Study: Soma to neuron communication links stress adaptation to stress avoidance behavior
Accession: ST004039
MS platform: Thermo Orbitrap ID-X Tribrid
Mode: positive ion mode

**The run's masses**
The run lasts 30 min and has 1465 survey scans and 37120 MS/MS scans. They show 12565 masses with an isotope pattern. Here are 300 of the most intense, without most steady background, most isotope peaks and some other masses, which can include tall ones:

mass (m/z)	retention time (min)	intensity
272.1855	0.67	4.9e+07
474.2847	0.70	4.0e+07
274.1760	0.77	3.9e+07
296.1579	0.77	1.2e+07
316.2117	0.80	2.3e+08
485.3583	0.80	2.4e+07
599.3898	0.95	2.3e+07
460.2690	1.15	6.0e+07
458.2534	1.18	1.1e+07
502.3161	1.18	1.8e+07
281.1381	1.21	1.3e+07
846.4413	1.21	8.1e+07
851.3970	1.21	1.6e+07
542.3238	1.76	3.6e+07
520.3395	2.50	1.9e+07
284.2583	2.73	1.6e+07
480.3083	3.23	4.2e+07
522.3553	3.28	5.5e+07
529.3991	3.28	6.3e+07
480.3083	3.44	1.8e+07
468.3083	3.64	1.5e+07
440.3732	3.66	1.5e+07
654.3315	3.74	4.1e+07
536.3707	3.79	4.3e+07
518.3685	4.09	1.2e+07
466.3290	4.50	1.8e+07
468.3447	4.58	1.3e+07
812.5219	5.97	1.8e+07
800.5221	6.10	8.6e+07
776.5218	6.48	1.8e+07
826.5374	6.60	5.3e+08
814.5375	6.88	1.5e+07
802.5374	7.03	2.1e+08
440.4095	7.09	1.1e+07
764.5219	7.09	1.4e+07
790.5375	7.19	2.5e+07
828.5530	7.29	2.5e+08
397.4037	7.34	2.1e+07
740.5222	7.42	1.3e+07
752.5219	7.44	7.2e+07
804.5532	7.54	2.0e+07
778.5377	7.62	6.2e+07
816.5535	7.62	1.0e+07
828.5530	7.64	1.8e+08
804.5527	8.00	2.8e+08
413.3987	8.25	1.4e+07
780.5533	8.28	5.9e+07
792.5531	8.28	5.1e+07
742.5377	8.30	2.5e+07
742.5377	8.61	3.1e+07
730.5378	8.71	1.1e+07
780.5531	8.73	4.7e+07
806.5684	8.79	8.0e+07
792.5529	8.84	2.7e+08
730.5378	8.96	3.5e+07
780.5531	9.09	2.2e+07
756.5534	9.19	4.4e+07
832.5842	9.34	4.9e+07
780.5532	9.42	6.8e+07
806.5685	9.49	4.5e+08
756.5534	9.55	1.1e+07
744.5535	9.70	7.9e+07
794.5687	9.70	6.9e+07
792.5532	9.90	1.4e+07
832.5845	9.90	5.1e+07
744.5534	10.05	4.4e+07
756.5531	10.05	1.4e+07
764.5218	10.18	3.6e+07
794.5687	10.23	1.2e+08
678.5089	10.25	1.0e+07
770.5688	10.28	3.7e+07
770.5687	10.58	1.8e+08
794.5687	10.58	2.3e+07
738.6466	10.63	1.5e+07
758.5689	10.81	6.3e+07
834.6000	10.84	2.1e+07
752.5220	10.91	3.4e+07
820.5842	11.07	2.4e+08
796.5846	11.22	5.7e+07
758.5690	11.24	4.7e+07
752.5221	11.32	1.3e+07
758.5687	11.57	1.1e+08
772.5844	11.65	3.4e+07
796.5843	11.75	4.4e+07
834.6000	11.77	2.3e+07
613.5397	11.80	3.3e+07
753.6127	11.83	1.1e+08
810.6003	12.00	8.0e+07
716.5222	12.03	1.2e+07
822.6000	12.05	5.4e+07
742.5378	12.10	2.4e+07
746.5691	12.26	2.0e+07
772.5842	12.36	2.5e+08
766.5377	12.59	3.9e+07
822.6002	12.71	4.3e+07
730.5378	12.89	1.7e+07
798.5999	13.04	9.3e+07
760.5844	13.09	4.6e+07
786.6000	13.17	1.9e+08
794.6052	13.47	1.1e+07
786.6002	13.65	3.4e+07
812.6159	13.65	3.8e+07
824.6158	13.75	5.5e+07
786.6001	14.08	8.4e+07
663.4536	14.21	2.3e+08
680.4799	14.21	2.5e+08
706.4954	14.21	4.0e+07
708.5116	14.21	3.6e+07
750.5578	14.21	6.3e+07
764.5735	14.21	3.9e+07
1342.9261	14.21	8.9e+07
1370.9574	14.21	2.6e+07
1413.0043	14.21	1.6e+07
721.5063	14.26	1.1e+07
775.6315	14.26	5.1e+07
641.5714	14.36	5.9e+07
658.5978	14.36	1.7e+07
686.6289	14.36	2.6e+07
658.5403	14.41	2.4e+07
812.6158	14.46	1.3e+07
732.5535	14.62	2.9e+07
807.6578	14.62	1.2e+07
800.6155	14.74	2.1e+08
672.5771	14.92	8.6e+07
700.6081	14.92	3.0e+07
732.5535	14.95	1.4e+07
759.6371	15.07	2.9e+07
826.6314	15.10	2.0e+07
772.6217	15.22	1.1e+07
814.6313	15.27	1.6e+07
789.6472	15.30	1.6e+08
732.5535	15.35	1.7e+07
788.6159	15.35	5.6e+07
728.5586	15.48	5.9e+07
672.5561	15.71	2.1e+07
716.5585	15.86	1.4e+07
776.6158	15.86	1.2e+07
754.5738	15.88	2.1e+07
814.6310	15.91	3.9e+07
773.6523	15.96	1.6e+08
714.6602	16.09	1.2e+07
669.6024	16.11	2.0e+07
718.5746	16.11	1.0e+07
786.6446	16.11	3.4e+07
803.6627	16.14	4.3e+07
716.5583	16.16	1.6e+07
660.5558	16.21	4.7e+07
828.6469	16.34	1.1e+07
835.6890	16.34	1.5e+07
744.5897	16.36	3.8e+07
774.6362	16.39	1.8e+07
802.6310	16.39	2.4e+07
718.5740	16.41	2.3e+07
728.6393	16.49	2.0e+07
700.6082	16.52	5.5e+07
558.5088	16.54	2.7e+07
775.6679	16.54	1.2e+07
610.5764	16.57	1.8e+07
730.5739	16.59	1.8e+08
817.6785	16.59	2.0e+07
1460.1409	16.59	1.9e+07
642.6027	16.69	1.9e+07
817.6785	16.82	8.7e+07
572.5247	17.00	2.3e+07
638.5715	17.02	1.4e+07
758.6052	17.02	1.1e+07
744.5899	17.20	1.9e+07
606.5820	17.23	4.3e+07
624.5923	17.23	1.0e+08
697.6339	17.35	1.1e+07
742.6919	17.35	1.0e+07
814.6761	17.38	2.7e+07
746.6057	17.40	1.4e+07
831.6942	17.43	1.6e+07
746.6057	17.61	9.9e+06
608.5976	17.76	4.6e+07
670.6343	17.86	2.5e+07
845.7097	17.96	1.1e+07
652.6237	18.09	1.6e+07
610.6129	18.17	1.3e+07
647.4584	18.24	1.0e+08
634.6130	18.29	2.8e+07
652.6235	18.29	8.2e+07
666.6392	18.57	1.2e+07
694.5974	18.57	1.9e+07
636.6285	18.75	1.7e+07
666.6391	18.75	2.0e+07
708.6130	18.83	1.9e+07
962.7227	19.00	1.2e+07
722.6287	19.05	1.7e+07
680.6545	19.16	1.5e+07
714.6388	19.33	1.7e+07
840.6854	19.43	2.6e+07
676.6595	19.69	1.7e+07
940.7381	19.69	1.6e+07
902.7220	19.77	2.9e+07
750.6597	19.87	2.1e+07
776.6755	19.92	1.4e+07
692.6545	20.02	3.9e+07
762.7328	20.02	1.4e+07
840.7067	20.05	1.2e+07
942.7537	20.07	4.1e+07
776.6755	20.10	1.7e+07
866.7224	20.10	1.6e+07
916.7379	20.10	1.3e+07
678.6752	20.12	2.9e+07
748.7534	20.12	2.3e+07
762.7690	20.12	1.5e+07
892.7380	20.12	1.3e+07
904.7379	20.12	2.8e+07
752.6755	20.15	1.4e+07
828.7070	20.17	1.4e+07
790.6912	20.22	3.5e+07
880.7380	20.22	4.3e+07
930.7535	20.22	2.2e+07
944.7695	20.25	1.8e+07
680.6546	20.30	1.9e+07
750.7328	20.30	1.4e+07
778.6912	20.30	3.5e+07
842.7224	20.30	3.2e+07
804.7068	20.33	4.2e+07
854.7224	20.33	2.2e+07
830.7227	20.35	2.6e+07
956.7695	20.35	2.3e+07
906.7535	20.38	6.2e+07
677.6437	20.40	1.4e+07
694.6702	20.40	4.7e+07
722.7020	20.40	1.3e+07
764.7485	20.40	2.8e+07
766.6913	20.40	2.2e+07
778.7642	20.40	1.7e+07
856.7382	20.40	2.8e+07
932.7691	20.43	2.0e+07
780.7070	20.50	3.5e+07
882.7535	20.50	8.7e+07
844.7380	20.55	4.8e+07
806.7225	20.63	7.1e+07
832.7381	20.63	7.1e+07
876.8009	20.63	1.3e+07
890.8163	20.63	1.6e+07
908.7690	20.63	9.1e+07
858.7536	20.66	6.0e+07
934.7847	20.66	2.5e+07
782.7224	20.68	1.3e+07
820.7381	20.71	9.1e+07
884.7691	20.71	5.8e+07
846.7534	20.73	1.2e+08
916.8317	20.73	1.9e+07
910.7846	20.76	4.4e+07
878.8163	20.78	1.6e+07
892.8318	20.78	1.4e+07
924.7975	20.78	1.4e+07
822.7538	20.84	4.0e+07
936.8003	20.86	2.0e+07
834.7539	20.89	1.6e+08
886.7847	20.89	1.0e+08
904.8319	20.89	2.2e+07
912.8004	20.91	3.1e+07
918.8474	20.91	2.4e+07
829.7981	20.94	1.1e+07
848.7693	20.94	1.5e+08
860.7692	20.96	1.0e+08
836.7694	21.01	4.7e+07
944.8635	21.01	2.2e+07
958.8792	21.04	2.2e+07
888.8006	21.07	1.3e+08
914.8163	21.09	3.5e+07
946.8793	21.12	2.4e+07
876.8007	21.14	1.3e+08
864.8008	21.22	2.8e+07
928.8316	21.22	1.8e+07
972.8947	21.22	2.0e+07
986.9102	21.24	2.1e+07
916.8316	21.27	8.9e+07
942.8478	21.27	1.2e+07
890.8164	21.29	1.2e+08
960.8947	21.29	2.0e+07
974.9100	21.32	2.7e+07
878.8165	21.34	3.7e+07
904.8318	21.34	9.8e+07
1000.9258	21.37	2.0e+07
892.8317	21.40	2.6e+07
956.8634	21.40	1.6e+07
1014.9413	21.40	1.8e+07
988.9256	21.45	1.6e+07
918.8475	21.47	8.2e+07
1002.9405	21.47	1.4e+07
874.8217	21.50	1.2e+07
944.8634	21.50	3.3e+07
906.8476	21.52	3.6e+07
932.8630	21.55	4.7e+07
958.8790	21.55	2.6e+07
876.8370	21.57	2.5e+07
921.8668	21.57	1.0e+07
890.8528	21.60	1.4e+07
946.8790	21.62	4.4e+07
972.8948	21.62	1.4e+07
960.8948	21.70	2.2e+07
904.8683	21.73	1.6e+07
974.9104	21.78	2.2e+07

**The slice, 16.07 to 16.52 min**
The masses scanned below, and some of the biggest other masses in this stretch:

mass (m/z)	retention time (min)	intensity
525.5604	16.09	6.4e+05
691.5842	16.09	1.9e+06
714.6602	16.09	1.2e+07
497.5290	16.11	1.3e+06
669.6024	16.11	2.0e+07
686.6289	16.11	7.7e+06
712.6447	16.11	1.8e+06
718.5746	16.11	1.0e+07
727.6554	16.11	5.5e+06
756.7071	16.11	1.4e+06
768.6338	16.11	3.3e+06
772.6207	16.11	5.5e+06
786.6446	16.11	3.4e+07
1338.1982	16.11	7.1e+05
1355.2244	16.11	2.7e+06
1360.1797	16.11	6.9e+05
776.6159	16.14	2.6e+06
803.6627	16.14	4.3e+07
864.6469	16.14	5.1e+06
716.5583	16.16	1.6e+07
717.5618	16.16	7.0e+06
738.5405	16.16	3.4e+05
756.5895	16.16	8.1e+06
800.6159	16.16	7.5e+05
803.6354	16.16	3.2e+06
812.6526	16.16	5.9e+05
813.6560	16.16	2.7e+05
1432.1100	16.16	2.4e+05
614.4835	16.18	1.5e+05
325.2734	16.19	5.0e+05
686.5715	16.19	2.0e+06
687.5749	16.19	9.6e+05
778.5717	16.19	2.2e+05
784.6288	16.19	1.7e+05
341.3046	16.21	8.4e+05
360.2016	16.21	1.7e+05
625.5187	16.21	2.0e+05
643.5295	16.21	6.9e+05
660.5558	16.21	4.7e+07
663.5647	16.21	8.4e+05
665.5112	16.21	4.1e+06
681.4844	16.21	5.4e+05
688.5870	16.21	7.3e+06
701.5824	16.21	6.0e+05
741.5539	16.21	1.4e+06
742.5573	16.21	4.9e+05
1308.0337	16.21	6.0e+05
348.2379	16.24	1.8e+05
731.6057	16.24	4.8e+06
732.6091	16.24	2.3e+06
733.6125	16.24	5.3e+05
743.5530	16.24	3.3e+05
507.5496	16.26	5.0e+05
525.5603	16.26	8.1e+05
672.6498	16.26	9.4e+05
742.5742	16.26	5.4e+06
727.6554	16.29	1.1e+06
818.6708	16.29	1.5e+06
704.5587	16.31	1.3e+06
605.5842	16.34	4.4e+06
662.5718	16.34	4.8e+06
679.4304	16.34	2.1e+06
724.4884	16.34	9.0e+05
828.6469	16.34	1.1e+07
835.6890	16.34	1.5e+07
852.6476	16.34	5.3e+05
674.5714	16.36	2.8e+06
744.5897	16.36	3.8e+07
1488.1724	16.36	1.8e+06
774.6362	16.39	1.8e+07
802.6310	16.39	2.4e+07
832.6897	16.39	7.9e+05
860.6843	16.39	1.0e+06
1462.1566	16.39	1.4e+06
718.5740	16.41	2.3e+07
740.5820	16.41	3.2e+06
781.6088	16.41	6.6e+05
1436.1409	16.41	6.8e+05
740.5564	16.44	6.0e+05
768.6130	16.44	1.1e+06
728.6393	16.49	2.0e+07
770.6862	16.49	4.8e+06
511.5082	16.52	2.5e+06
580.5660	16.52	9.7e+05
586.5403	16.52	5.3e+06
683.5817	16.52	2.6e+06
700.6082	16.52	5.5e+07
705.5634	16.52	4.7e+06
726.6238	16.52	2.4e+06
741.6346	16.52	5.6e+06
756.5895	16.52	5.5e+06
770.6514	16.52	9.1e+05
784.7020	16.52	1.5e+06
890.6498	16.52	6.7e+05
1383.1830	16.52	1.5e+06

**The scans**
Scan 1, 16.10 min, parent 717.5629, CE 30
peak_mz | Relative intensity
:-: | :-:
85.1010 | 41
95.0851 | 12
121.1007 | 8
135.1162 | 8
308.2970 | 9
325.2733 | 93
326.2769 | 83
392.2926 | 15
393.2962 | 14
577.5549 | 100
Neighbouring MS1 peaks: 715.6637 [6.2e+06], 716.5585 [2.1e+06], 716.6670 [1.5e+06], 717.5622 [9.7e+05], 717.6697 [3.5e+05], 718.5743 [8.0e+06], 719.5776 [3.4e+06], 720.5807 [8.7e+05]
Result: Ion formula C40H79NO7P+; adduct and structure open. Confidence 0.96. Class: Glycerophospholipids. The selected precursor is its M+1 isotope peak.

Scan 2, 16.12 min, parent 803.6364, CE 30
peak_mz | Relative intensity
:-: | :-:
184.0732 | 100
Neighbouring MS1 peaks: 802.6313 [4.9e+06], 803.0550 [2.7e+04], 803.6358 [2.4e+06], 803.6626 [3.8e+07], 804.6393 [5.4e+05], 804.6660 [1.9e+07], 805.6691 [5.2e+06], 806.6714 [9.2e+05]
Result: Likely the lipid PC 37:1 (C45H88NO8P, [M+H]+). The selected precursor is its M+1 isotope peak. Confidence 0.87. The spectrum may be mixed.

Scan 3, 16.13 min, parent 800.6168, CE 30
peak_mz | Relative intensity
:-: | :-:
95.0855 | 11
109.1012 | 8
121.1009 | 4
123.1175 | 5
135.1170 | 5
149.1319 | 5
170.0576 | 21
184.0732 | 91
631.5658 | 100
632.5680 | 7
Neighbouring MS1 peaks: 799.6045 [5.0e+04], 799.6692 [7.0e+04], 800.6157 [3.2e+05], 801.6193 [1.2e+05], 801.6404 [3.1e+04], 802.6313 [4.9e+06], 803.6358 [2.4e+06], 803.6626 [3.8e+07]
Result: Ion formula C45H87NO8P+; adduct and structure open. Confidence 0.99. Class: Glycerophospholipids.
Peak assignments: m/z 631.5658 C41H75O4+; m/z 184.0732 C5H15NO4P+; m/z 170.0576 C4H13NO4P+; m/z 149.1319 C11H17+; m/z 135.1170 C10H15+; m/z 123.1175 C9H15+; m/z 121.1009 C9H13+; m/z 109.1012 C8H13+; m/z 95.0855 C7H11+

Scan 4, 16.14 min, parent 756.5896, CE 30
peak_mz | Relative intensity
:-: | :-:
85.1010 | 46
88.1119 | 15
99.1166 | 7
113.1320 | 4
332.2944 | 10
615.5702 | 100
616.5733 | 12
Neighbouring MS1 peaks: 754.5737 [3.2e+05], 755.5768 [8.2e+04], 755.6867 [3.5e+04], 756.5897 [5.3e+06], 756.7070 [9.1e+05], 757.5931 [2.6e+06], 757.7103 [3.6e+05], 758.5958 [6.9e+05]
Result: Ion C43H83NO7P+, likely [M+H]+ of C43H82NO7P; structure open. Confidence 0.99. Class: Glycerophospholipids.
Peak assignments: m/z 615.5702 C41H75O3+; m/z 332.2944 C22H38NO+; m/z 113.1320 C8H17+; m/z 99.1166 C7H15+; m/z 88.1119 C5H14N+; m/z 85.1010 C6H13+

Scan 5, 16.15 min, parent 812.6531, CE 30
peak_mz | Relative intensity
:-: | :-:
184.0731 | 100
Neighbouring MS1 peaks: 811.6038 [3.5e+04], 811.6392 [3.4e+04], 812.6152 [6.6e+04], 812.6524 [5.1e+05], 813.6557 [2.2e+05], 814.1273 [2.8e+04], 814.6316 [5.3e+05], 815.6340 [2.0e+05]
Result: Ion formula probably C47H91NO7P+.
Peak assignments: m/z 184.0731 C5H15NO4P+

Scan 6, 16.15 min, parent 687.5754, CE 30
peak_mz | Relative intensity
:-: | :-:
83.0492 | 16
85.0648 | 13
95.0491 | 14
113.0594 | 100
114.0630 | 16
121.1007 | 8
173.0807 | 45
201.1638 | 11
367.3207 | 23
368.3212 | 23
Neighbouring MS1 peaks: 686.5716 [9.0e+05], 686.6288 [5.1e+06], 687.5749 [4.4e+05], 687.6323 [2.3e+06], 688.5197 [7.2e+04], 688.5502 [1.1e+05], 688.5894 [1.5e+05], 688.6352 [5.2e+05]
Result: Ion formula probably C43H76NO5+. The spectrum may be mixed.

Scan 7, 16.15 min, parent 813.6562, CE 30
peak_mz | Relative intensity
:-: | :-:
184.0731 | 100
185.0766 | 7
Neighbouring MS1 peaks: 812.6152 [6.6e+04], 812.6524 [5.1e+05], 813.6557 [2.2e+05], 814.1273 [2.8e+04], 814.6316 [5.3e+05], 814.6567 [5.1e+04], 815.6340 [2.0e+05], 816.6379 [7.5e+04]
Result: Ion formula probably C47H91NO7P+.

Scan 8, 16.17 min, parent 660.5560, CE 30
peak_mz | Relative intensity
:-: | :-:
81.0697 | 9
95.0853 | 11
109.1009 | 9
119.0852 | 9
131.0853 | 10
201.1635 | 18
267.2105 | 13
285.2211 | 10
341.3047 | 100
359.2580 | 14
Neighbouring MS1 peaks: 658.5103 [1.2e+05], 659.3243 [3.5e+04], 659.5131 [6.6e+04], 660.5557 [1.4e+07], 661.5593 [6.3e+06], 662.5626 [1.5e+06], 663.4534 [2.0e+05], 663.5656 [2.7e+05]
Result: Ion C41H74NO5+, likely [M+NH4]+ of C41H70O5; structure open. Confidence 1.00. Class: Glycerolipids.
Peak assignments: m/z 359.2580 C23H35O3+; m/z 341.3047 C21H41O3+; m/z 285.2211 C20H29O+; m/z 267.2105 C20H27+; m/z 201.1635 C15H21+; m/z 131.0853 C10H11+; m/z 119.0852 C9H11+; m/z 109.1009 C8H13+; m/z 95.0853 C7H11+; m/z 81.0697 C6H9+

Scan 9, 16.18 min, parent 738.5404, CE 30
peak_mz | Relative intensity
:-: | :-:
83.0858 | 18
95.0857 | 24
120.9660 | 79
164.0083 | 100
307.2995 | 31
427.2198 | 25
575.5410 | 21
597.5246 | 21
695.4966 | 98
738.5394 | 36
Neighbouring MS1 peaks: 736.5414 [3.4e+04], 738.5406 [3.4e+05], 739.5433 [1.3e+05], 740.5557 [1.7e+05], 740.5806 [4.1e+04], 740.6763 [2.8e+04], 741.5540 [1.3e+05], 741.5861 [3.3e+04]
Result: Ion C40H78NNaO7P+, likely [M+Na]+ of C40H78NO7P; structure open. Confidence 0.89. Class: Glycerophospholipids.
Peak assignments: m/z 738.5394 precursor; m/z 695.4966 C38H73NaO7P+ (loss of C2H5N); m/z 427.2198 C20H37NaO6P+; m/z 307.2995 C21H39O+; m/z 164.0083 C2H8NNaO4P+; m/z 95.0857 C7H11+; m/z 83.0858 C6H11+

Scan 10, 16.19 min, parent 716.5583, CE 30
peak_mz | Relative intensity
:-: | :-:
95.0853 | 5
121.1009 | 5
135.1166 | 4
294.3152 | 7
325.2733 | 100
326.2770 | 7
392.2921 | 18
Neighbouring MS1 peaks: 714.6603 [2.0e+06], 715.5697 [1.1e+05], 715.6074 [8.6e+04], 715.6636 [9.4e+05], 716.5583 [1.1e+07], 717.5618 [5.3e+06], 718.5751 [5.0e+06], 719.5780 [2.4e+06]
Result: Ion formula C40H79NO7P+; adduct and structure open. Confidence 0.99. Class: Glycerophospholipids.
Peak assignments: m/z 392.2921 C20H43NO4P+; m/z 325.2733 C20H37O3+; m/z 294.3152 C20H40N+; m/z 135.1166 C10H15+; m/z 121.1009 C9H13+; m/z 95.0853 C7H11+

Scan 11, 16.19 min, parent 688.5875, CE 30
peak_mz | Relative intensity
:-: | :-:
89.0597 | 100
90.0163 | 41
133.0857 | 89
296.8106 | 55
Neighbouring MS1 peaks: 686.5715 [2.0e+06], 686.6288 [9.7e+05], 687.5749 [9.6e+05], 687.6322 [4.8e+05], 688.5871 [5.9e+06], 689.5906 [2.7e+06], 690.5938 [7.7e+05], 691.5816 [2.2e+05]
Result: Ion formula probably C43H78NO5+. Confidence 0.61.

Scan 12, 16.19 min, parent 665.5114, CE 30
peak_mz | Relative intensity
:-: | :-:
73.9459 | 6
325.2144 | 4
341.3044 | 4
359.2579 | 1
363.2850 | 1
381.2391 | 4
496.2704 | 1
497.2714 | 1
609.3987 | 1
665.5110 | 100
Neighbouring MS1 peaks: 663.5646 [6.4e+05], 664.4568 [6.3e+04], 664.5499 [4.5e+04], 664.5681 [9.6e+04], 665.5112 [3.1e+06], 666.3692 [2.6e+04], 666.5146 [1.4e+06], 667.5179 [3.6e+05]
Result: Elutes with scan 8, and the two masses fit one molecule, C41H70O5, as [M+NH4]+ there and [M+Na]+ here. That would make the ion C41H70NaO5+.

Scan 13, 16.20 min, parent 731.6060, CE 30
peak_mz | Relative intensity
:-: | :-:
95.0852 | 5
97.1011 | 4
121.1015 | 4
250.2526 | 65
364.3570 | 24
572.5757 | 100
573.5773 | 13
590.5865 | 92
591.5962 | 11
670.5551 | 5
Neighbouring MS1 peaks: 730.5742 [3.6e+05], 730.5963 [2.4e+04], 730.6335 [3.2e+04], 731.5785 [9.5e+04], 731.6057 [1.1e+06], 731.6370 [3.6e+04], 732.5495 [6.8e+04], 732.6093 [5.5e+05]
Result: Ion formula C41H84N2O6P+; adduct and structure open. Confidence 1.00. Class: Organic phosphoric acids and derivatives.
Peak assignments: m/z 590.5865 C39H76NO2+; m/z 572.5757 C39H74NO+; m/z 364.3570 C24H46NO+; m/z 250.2526 C17H32N+; m/z 121.1015 C9H13+; m/z 97.1011 C7H13+; m/z 95.0852 C7H11+

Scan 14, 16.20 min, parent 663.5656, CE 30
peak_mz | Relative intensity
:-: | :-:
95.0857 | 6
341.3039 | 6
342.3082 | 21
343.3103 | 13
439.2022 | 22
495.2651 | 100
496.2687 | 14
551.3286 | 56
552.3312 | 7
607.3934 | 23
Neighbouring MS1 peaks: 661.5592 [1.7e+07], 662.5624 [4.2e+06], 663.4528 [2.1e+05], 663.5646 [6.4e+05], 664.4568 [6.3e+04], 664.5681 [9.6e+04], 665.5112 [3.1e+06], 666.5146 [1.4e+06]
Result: Low-mass fragments fit 95.0857 C7H11+. No confident formula. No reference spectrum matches.

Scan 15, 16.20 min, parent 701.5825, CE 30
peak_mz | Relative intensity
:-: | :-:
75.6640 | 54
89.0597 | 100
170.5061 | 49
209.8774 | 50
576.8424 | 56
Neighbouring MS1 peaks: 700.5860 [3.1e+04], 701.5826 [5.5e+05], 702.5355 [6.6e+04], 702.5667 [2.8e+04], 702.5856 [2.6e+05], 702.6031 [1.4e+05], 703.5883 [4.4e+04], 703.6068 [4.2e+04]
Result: Ion formula probably C43H77N2O5+. This ion alone may not settle the call. Much of the strong signal is not assigned to this ion.

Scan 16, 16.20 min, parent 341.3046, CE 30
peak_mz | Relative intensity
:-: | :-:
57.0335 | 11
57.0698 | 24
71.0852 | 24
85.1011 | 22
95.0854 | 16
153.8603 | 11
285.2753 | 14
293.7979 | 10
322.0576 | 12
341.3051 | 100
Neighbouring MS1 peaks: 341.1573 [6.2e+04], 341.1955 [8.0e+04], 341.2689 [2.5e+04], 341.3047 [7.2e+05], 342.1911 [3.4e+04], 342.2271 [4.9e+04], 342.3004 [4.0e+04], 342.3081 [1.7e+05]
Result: Elutes with scan 8, which has this ion among its fragments, so it may be a piece formed before the scan. From this scan alone: Ion formula C21H41O3+; adduct and structure open. Confidence 1.00. Class: Glycerolipids. May be an in-source fragment.
Peak assignments: m/z 341.3051 precursor; m/z 95.0854 C7H11+; m/z 85.1011 C6H13+; m/z 71.0852 C5H11+; m/z 57.0698 C4H9+; m/z 57.0335 C3H5O+

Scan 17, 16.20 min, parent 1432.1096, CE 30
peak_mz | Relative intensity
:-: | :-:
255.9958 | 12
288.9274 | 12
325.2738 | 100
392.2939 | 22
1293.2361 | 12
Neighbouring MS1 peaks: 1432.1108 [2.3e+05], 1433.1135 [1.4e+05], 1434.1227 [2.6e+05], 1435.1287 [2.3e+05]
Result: Ion formula probably C80H157N2O14P2+.
Peak assignments: m/z 392.2939 C27H38NO+; m/z 325.2738 C20H37O3+

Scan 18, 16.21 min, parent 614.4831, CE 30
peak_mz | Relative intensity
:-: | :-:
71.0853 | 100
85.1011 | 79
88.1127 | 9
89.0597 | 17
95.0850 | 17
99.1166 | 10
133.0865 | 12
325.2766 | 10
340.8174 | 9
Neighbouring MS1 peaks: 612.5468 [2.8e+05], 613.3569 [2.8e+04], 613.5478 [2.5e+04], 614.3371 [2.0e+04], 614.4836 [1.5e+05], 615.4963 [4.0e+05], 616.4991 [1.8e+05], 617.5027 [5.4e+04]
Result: Ion formula probably C31H68NO10+. Confidence 0.63.
Peak assignments: m/z 325.2766 C23H35N+•; m/z 133.0865 C6H13O3+; m/z 99.1166 C7H15+; m/z 95.0850 C7H11+; m/z 89.0597 C4H9O2+; m/z 85.1011 C6H13+; m/z 71.0853 C5H11+
Ranked candidates for C31H64O10 [M+NH4]+: CCCCCCCCCCCCCOCCOCCOCCOCCOCCOCCOCCOCCOCCO: 0.27; something else: 0.73

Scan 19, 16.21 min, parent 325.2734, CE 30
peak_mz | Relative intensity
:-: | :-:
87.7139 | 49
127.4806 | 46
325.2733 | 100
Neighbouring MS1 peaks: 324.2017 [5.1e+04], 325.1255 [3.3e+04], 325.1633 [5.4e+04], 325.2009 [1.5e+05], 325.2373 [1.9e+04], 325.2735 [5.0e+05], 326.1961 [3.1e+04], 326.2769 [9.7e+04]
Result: Ion formula C20H37O3+; adduct and structure open. May be an in-source fragment.

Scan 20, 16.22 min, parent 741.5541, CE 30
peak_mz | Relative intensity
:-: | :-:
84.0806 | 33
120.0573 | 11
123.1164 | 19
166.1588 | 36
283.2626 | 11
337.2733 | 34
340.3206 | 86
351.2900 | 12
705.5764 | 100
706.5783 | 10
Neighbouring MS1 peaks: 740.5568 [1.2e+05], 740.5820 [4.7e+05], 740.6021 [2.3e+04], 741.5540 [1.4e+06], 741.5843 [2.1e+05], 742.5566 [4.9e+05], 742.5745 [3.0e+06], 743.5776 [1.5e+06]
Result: Precursor loses HCl to 705.5764. Low-mass fragments fit 166.1588 C11H20N+, 123.1164 C9H15+, 84.0806 C5H10N+. No confident formula. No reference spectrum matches.

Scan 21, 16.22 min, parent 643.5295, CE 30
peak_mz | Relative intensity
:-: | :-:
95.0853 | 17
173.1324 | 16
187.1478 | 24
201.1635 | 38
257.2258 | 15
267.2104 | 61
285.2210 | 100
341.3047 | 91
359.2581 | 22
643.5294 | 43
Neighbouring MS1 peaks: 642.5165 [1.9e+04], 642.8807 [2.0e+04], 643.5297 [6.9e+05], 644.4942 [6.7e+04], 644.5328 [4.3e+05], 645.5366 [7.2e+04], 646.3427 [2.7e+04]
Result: Comes out with scan 8, and together they fit one molecule, C41H70O5, as [M+NH4]+ there and [M+H]+ here. That would make the ion C41H71O5+.
Peak assignments: m/z 643.5294 precursor; m/z 359.2581 C23H35O3+; m/z 341.3047 C21H41O3+; m/z 285.2210 C20H29O+; m/z 267.2104 C20H27+; m/z 257.2258 C19H29+; m/z 201.1635 C15H21+; m/z 187.1478 C14H19+; m/z 173.1324 C13H17+; m/z 95.0853 C7H11+

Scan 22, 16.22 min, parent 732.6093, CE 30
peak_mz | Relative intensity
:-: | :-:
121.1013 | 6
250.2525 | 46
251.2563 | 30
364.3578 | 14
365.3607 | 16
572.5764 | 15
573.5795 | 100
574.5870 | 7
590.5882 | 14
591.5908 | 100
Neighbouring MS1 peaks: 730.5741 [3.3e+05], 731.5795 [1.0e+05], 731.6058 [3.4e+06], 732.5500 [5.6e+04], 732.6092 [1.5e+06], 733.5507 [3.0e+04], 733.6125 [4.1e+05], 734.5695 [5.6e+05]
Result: Ion formula C41H84N2O6P+; adduct and structure open. The selected precursor is its M+1 isotope peak.

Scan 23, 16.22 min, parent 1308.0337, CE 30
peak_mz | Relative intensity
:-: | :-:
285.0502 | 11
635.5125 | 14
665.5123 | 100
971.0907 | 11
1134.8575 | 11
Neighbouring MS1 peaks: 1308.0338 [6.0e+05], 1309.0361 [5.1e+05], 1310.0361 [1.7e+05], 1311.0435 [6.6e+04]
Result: Comes out with scan 8, and together they fit one molecule, C41H70O5, as [M+NH4]+ there and [2M+Na]+ here. That would make the ion C82H140NaO10+.

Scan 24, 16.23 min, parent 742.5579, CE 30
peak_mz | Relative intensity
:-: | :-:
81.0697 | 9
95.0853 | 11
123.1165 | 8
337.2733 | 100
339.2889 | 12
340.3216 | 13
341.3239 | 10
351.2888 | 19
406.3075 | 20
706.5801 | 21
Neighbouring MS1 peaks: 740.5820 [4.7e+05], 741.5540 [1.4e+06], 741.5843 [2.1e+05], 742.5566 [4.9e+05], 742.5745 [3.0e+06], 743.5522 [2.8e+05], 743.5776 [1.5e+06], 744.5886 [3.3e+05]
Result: Low-mass fragments fit 123.1165 C9H15+, 95.0853 C7H11+, 81.0697 C6H9+. No confident formula. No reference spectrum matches. The spectrum may be mixed.

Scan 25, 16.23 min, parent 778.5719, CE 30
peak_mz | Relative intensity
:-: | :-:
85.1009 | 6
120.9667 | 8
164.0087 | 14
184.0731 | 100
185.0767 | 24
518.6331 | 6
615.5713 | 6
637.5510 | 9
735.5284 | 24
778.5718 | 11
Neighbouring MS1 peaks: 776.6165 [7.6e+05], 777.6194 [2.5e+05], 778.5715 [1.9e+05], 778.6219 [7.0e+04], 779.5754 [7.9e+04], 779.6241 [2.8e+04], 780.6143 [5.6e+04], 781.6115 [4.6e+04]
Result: Appears at about the same time as scan 4, and the two masses fit one molecule, C43H82NO7P, as [M+H]+ there and [M+Na]+ here. That would make the ion C43H82NNaO7P+.
Peak assignments: m/z 778.5718 precursor; m/z 735.5284 C41H77NaO7P+ (loss of C2H5N); m/z 637.5510 C41H74NaO3+; m/z 615.5713 C41H75O3+; m/z 164.0087 C2H8NNaO4P+; m/z 85.1009 C6H13+

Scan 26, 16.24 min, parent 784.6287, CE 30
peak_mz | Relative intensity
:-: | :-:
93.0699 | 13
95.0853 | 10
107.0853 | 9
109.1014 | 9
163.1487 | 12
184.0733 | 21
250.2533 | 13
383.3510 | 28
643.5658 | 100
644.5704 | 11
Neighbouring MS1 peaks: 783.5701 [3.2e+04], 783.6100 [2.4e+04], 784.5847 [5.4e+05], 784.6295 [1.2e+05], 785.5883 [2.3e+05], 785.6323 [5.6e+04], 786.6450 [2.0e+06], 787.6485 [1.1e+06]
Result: Low-mass fragments fit 109.1014 C8H13+, 107.0853 C8H11+, 95.0853 C7H11+, 93.0699 C7H9+. No confident formula. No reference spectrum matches. The spectrum may be mixed.

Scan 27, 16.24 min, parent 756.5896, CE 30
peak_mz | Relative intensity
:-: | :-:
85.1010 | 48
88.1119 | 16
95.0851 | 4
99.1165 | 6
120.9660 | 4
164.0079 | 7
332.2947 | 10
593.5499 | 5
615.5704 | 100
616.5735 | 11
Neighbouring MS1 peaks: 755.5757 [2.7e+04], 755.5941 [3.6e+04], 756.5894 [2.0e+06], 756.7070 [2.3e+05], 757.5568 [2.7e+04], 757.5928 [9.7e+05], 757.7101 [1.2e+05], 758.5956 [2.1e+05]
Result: Ion C43H83NO7P+, likely [M+H]+ of C43H82NO7P; structure open. Confidence 0.98. Class: Glycerophospholipids.
Peak assignments: m/z 615.5704 C41H75O3+; m/z 593.5499 C38H73O4+; m/z 332.2947 C22H38NO+; m/z 99.1165 C7H15+; m/z 95.0851 C7H11+; m/z 88.1119 C5H14N+; m/z 85.1010 C6H13+

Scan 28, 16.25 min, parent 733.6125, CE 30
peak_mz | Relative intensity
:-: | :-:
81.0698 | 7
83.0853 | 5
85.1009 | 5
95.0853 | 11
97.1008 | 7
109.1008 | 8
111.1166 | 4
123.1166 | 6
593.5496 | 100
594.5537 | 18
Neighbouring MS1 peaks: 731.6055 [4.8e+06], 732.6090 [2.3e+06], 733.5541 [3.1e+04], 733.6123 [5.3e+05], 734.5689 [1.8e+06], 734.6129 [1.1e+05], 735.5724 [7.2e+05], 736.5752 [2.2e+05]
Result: Ion formula probably C41H84N2O6P+. The selected precursor is its M+2 isotope peak.

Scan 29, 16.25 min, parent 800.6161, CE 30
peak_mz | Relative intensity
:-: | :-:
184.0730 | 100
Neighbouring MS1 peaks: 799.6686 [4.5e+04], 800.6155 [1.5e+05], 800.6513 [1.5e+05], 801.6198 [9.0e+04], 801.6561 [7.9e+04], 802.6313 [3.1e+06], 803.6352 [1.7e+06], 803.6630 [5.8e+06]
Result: Ion C45H87NO8P+, likely [M+H]+ of C45H86NO8P; structure open. Confidence 0.96. Class: Glycerophospholipids.
Peak assignments: m/z 184.0730 C5H15NO4P+

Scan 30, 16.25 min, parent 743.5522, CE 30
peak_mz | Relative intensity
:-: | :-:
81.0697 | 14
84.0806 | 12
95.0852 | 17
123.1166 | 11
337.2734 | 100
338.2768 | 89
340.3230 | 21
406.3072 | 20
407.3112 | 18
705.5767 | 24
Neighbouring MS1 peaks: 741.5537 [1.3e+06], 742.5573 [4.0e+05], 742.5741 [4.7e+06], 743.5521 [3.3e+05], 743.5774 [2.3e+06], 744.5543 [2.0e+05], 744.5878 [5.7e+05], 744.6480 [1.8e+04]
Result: Low-mass fragments fit 123.1166 C9H15+, 95.0852 C7H11+, 84.0806 C5H10N+, 81.0697 C6H9+. No confident formula. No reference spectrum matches. The spectrum may be mixed.

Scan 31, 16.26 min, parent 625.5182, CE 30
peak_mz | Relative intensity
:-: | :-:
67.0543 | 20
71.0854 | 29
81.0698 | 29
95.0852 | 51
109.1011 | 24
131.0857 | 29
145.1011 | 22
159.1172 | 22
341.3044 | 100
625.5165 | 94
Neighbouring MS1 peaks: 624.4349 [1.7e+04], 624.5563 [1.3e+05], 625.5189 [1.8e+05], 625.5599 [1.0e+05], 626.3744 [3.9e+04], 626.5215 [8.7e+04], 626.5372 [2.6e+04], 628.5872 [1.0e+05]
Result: Elutes with scan 8, and together they fit one molecule, C41H70O5, as [M+NH4]+ there and [M+H-H2O]+ here. The ion is then C41H69O4+.
Peak assignments: m/z 625.5165 precursor; m/z 341.3044 C21H41O3+; m/z 159.1172 C12H15+; m/z 145.1011 C11H13+; m/z 131.0857 C10H11+; m/z 109.1011 C8H13+; m/z 95.0852 C7H11+; m/z 81.0698 C6H9+; m/z 71.0854 C5H11+; m/z 67.0543 C5H7+

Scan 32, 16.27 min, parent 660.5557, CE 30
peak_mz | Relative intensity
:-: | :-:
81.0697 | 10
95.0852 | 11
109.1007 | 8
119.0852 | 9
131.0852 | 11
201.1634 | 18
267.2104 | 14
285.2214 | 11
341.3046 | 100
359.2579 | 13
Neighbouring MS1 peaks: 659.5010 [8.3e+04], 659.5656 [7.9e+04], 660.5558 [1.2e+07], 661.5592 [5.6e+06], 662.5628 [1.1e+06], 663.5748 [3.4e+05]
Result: Level 3: DG 18:0_20:5 | C41H70O5 | [M+NH4]+. Double-bond positions are not determined.
Peak assignments: m/z 359.2579 C23H35O3+; m/z 341.3046 C21H41O3+; m/z 285.2214 C20H29O+; m/z 267.2104 C20H27+; m/z 201.1634 C15H21+; m/z 131.0852 C10H11+; m/z 119.0852 C9H11+; m/z 109.1007 C8H13+; m/z 95.0852 C7H11+; m/z 81.0697 C6H9+

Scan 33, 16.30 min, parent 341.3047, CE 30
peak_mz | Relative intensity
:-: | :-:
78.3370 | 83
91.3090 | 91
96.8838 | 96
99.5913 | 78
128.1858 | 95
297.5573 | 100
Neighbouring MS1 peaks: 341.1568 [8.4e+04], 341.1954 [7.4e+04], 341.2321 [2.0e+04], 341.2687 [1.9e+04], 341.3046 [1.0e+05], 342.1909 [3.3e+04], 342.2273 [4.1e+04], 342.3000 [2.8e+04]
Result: Elutes with scan 32, whose fragments include this mass, so it may be a piece broken off in the ion source. From this scan alone: Ion formula C21H41O3+; adduct and structure open. A better scan would help confirm this. Much of the strong signal is not assigned to this ion. The spectrum may be mixed.

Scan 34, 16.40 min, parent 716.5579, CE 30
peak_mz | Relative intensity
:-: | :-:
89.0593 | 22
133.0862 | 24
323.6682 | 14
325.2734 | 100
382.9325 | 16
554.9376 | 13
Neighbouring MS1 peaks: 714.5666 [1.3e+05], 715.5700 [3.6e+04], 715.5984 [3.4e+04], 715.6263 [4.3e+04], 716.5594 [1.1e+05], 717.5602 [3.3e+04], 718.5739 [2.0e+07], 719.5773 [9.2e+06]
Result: Ion formula C40H79NO7P+; adduct and structure open. Confidence 0.94. Class: Glycerophospholipids.
Peak assignments: m/z 325.2734 C20H37O3+

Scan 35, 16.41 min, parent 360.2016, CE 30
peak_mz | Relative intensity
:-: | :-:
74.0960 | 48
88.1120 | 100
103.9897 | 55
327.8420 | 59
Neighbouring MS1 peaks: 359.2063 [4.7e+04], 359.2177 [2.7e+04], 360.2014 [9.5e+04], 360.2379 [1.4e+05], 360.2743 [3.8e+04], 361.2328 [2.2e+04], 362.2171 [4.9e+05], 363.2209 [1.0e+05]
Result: Ion formula probably C17H30NO7+. This ion alone may not settle the call. Confidence 0.84. The spectrum may be mixed.
Peak assignments: m/z 88.1120 C5H14N+; m/z 74.0960 C4H12N+

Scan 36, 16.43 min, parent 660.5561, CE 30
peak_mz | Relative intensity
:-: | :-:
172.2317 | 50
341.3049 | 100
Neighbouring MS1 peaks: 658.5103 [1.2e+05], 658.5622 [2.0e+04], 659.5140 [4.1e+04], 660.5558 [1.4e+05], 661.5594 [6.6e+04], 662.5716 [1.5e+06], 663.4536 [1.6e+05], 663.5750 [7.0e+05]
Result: Ion C41H74NO5+, likely [M+NH4]+ of C41H70O5; structure open. Confidence 0.93. Class: Glycerolipids. A better scan would help confirm this.
Peak assignments: m/z 341.3049 C21H41O3+

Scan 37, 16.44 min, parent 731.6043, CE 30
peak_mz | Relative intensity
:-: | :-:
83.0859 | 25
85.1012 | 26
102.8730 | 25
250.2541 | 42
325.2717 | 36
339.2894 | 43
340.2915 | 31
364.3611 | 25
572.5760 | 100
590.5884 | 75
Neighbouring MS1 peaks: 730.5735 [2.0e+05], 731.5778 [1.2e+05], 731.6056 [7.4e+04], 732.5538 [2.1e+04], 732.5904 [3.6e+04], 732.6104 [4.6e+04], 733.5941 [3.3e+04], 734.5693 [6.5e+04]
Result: Ion formula C41H84N2O6P+; adduct and structure open. Confidence 1.00. Class: Organic phosphoric acids and derivatives.
Peak assignments: m/z 572.5760 C39H74NO+; m/z 339.2894 C21H39O3+; m/z 85.1012 C6H13+; m/z 83.0859 C6H11+

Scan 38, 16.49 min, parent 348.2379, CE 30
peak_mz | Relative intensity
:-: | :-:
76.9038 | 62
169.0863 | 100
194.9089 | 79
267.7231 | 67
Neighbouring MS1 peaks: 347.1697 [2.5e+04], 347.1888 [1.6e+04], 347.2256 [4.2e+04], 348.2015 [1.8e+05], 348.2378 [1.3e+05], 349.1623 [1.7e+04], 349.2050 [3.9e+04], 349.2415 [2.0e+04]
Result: Ion formula probably C17H34NO6+. Much of the strong signal is not assigned to this ion. The spectrum may be mixed.

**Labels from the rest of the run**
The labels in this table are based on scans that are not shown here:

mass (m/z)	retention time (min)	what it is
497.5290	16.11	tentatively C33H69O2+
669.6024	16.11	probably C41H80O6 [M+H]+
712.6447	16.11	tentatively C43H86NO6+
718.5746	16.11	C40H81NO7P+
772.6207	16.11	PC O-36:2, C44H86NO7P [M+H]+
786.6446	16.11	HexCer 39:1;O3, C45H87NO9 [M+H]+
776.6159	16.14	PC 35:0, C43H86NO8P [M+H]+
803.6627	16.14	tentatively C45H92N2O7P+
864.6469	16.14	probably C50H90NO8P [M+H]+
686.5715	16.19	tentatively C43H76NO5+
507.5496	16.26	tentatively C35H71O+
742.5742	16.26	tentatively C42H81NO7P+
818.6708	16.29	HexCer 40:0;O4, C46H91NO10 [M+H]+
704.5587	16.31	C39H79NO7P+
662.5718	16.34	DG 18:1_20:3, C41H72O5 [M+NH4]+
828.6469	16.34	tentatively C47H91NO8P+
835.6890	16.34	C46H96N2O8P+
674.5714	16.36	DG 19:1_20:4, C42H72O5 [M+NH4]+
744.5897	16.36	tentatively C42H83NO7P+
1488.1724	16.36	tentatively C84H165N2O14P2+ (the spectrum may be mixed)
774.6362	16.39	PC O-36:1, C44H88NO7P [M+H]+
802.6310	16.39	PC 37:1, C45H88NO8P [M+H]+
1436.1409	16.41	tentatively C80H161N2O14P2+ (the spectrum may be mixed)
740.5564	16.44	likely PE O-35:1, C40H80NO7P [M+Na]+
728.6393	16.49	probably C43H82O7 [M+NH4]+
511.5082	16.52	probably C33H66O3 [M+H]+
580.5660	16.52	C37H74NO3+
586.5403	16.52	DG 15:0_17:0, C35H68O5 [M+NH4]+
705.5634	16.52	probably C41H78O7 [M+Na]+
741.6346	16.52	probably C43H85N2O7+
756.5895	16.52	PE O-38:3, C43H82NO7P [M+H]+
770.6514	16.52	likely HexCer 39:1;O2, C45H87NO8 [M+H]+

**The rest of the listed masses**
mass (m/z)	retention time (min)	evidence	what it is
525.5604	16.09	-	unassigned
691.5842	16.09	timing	probably [M+Na]+ of the molecule that gives 669.6024 (C41H80O6)
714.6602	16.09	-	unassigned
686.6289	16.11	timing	probably [M+NH4]+ of the molecule that gives 669.6024 (C41H80O6)
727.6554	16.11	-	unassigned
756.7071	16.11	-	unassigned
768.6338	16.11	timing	probably [M+H-H2O]+ of the molecule that gives 786.6446 (HexCer 39:1;O3)
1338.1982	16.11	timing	probably [2M+H]+ of the molecule that gives 669.6024 (C41H80O6)
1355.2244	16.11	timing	probably [2M+NH4]+ of the molecule that gives 669.6024 (C41H80O6)
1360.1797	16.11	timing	probably [2M+Na]+ of the molecule that gives 669.6024 (C41H80O6)
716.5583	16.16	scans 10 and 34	C40H79NO7P+
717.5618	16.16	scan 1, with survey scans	probably an isotope peak of 716.5583
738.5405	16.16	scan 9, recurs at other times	probably C40H78NO7P [M+Na]+ (perhaps background, or a peak's tail)
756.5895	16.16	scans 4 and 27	probably C43H82NO7P [M+H]+
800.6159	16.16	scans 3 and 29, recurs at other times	probably C45H86NO8P [M+H]+ (perhaps background, or a peak's tail)
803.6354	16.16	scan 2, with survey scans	probably an isotope peak of 802.6314
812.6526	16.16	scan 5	tentatively C47H91NO7P+
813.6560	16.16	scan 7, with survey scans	probably an isotope peak of 812.6526
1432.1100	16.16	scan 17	tentatively C80H157N2O14P2+
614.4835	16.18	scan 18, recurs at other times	tentatively C31H68NO10+ (perhaps background, or a peak's tail)
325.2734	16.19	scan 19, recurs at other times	probably C20H37O3+ (perhaps background, or a peak's tail)
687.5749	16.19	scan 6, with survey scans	probably an isotope peak of 686.5715
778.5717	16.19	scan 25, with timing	probably [M+Na]+ of the molecule that gives 756.5895 (C43H82NO7P)
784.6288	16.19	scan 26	unassigned
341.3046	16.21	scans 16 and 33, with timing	C21H41O3+, probably an in-source fragment of the molecule that gives 660.5558 (DG 18:0_20:5)
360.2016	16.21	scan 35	tentatively C17H30NO7+ (the spectrum may be mixed)
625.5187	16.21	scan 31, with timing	probably [M+H-H2O]+ of the molecule that gives 660.5558 (DG 18:0_20:5)
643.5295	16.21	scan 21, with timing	probably [M+H]+ of the molecule that gives 660.5558 (DG 18:0_20:5)
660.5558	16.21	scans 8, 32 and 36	DG 18:0_20:5, C41H70O5 [M+NH4]+
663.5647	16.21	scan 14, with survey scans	probably an isotope peak of 660.5558
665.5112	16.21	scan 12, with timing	probably [M+Na]+ of the molecule that gives 660.5558 (DG 18:0_20:5)
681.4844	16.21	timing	probably [M+K]+ of the molecule that gives 660.5558 (DG 18:0_20:5)
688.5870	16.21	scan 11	tentatively C43H78NO5+
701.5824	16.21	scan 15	tentatively C43H77N2O5+ (the spectrum may be mixed)
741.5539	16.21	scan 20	unassigned
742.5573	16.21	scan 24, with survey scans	probably an isotope peak of 741.5539
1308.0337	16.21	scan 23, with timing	probably [2M+Na]+ of the molecule that gives 660.5558 (DG 18:0_20:5)
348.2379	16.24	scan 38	tentatively C17H34NO6+ (the spectrum may be mixed)
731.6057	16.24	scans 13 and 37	C41H84N2O6P+
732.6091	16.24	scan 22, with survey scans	probably an isotope peak of 731.6057
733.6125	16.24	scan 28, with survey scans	probably an isotope peak of 731.6057
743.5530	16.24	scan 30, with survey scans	probably an isotope peak of 741.5539
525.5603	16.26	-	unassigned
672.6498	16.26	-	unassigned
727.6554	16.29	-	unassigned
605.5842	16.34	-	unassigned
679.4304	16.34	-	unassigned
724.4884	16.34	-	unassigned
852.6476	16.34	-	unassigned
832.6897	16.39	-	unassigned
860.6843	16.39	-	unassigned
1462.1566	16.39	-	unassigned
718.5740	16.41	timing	probably [M+H]+ of the molecule that gives 740.5564 (likely PE O-35:1)
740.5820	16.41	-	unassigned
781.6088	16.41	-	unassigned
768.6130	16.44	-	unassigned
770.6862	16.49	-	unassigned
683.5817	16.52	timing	probably [M+H]+ of the molecule that gives 705.5634 (C41H78O7)
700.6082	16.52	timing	probably [M+NH4]+ of the molecule that gives 705.5634 (C41H78O7)
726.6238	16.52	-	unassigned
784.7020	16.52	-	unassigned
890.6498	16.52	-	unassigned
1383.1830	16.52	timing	probably [2M+NH4]+ of the molecule that gives 705.5634 (C41H78O7)

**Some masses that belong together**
- At 16.11 min, 2 masses probably come from one molecule, HexCer 39:1;O3 (C45H87NO9): 786.6446 [M+H]+ and 768.6338 [M+H-H2O]+.
- At 16.11 min, 6 masses probably come from one molecule, C41H80O6: 669.6024 [M+H]+, 691.5842 [M+Na]+, 686.6289 [M+NH4]+, 1338.1982 [2M+H]+, 1360.1797 [2M+Na]+ and 1355.2244 [2M+NH4]+.
- At 16.16 min, 2 masses probably come from one molecule, C43H82NO7P: 756.5895 [M+H]+ and 778.5717 [M+Na]+.
- At 16.21 min, 7 masses probably come from one molecule, DG 18:0_20:5 (C41H70O5): 660.5558 [M+NH4]+, 643.5295 [M+H]+, 665.5112 [M+Na]+, 681.4844 [M+K]+, 625.5187 [M+H-H2O]+, 1308.0337 [2M+Na]+ and 341.3046 fragment.
- At 16.44 min, 2 masses probably come from one molecule, likely PE O-35:1 (C40H80NO7P): 740.5564 [M+Na]+ and 718.5740 [M+H]+.
- At 16.52 min, 4 masses probably come from one molecule, C41H78O7: 705.5634 [M+Na]+, 683.5817 [M+H]+, 700.6082 [M+NH4]+ and 1383.1830 [2M+NH4]+.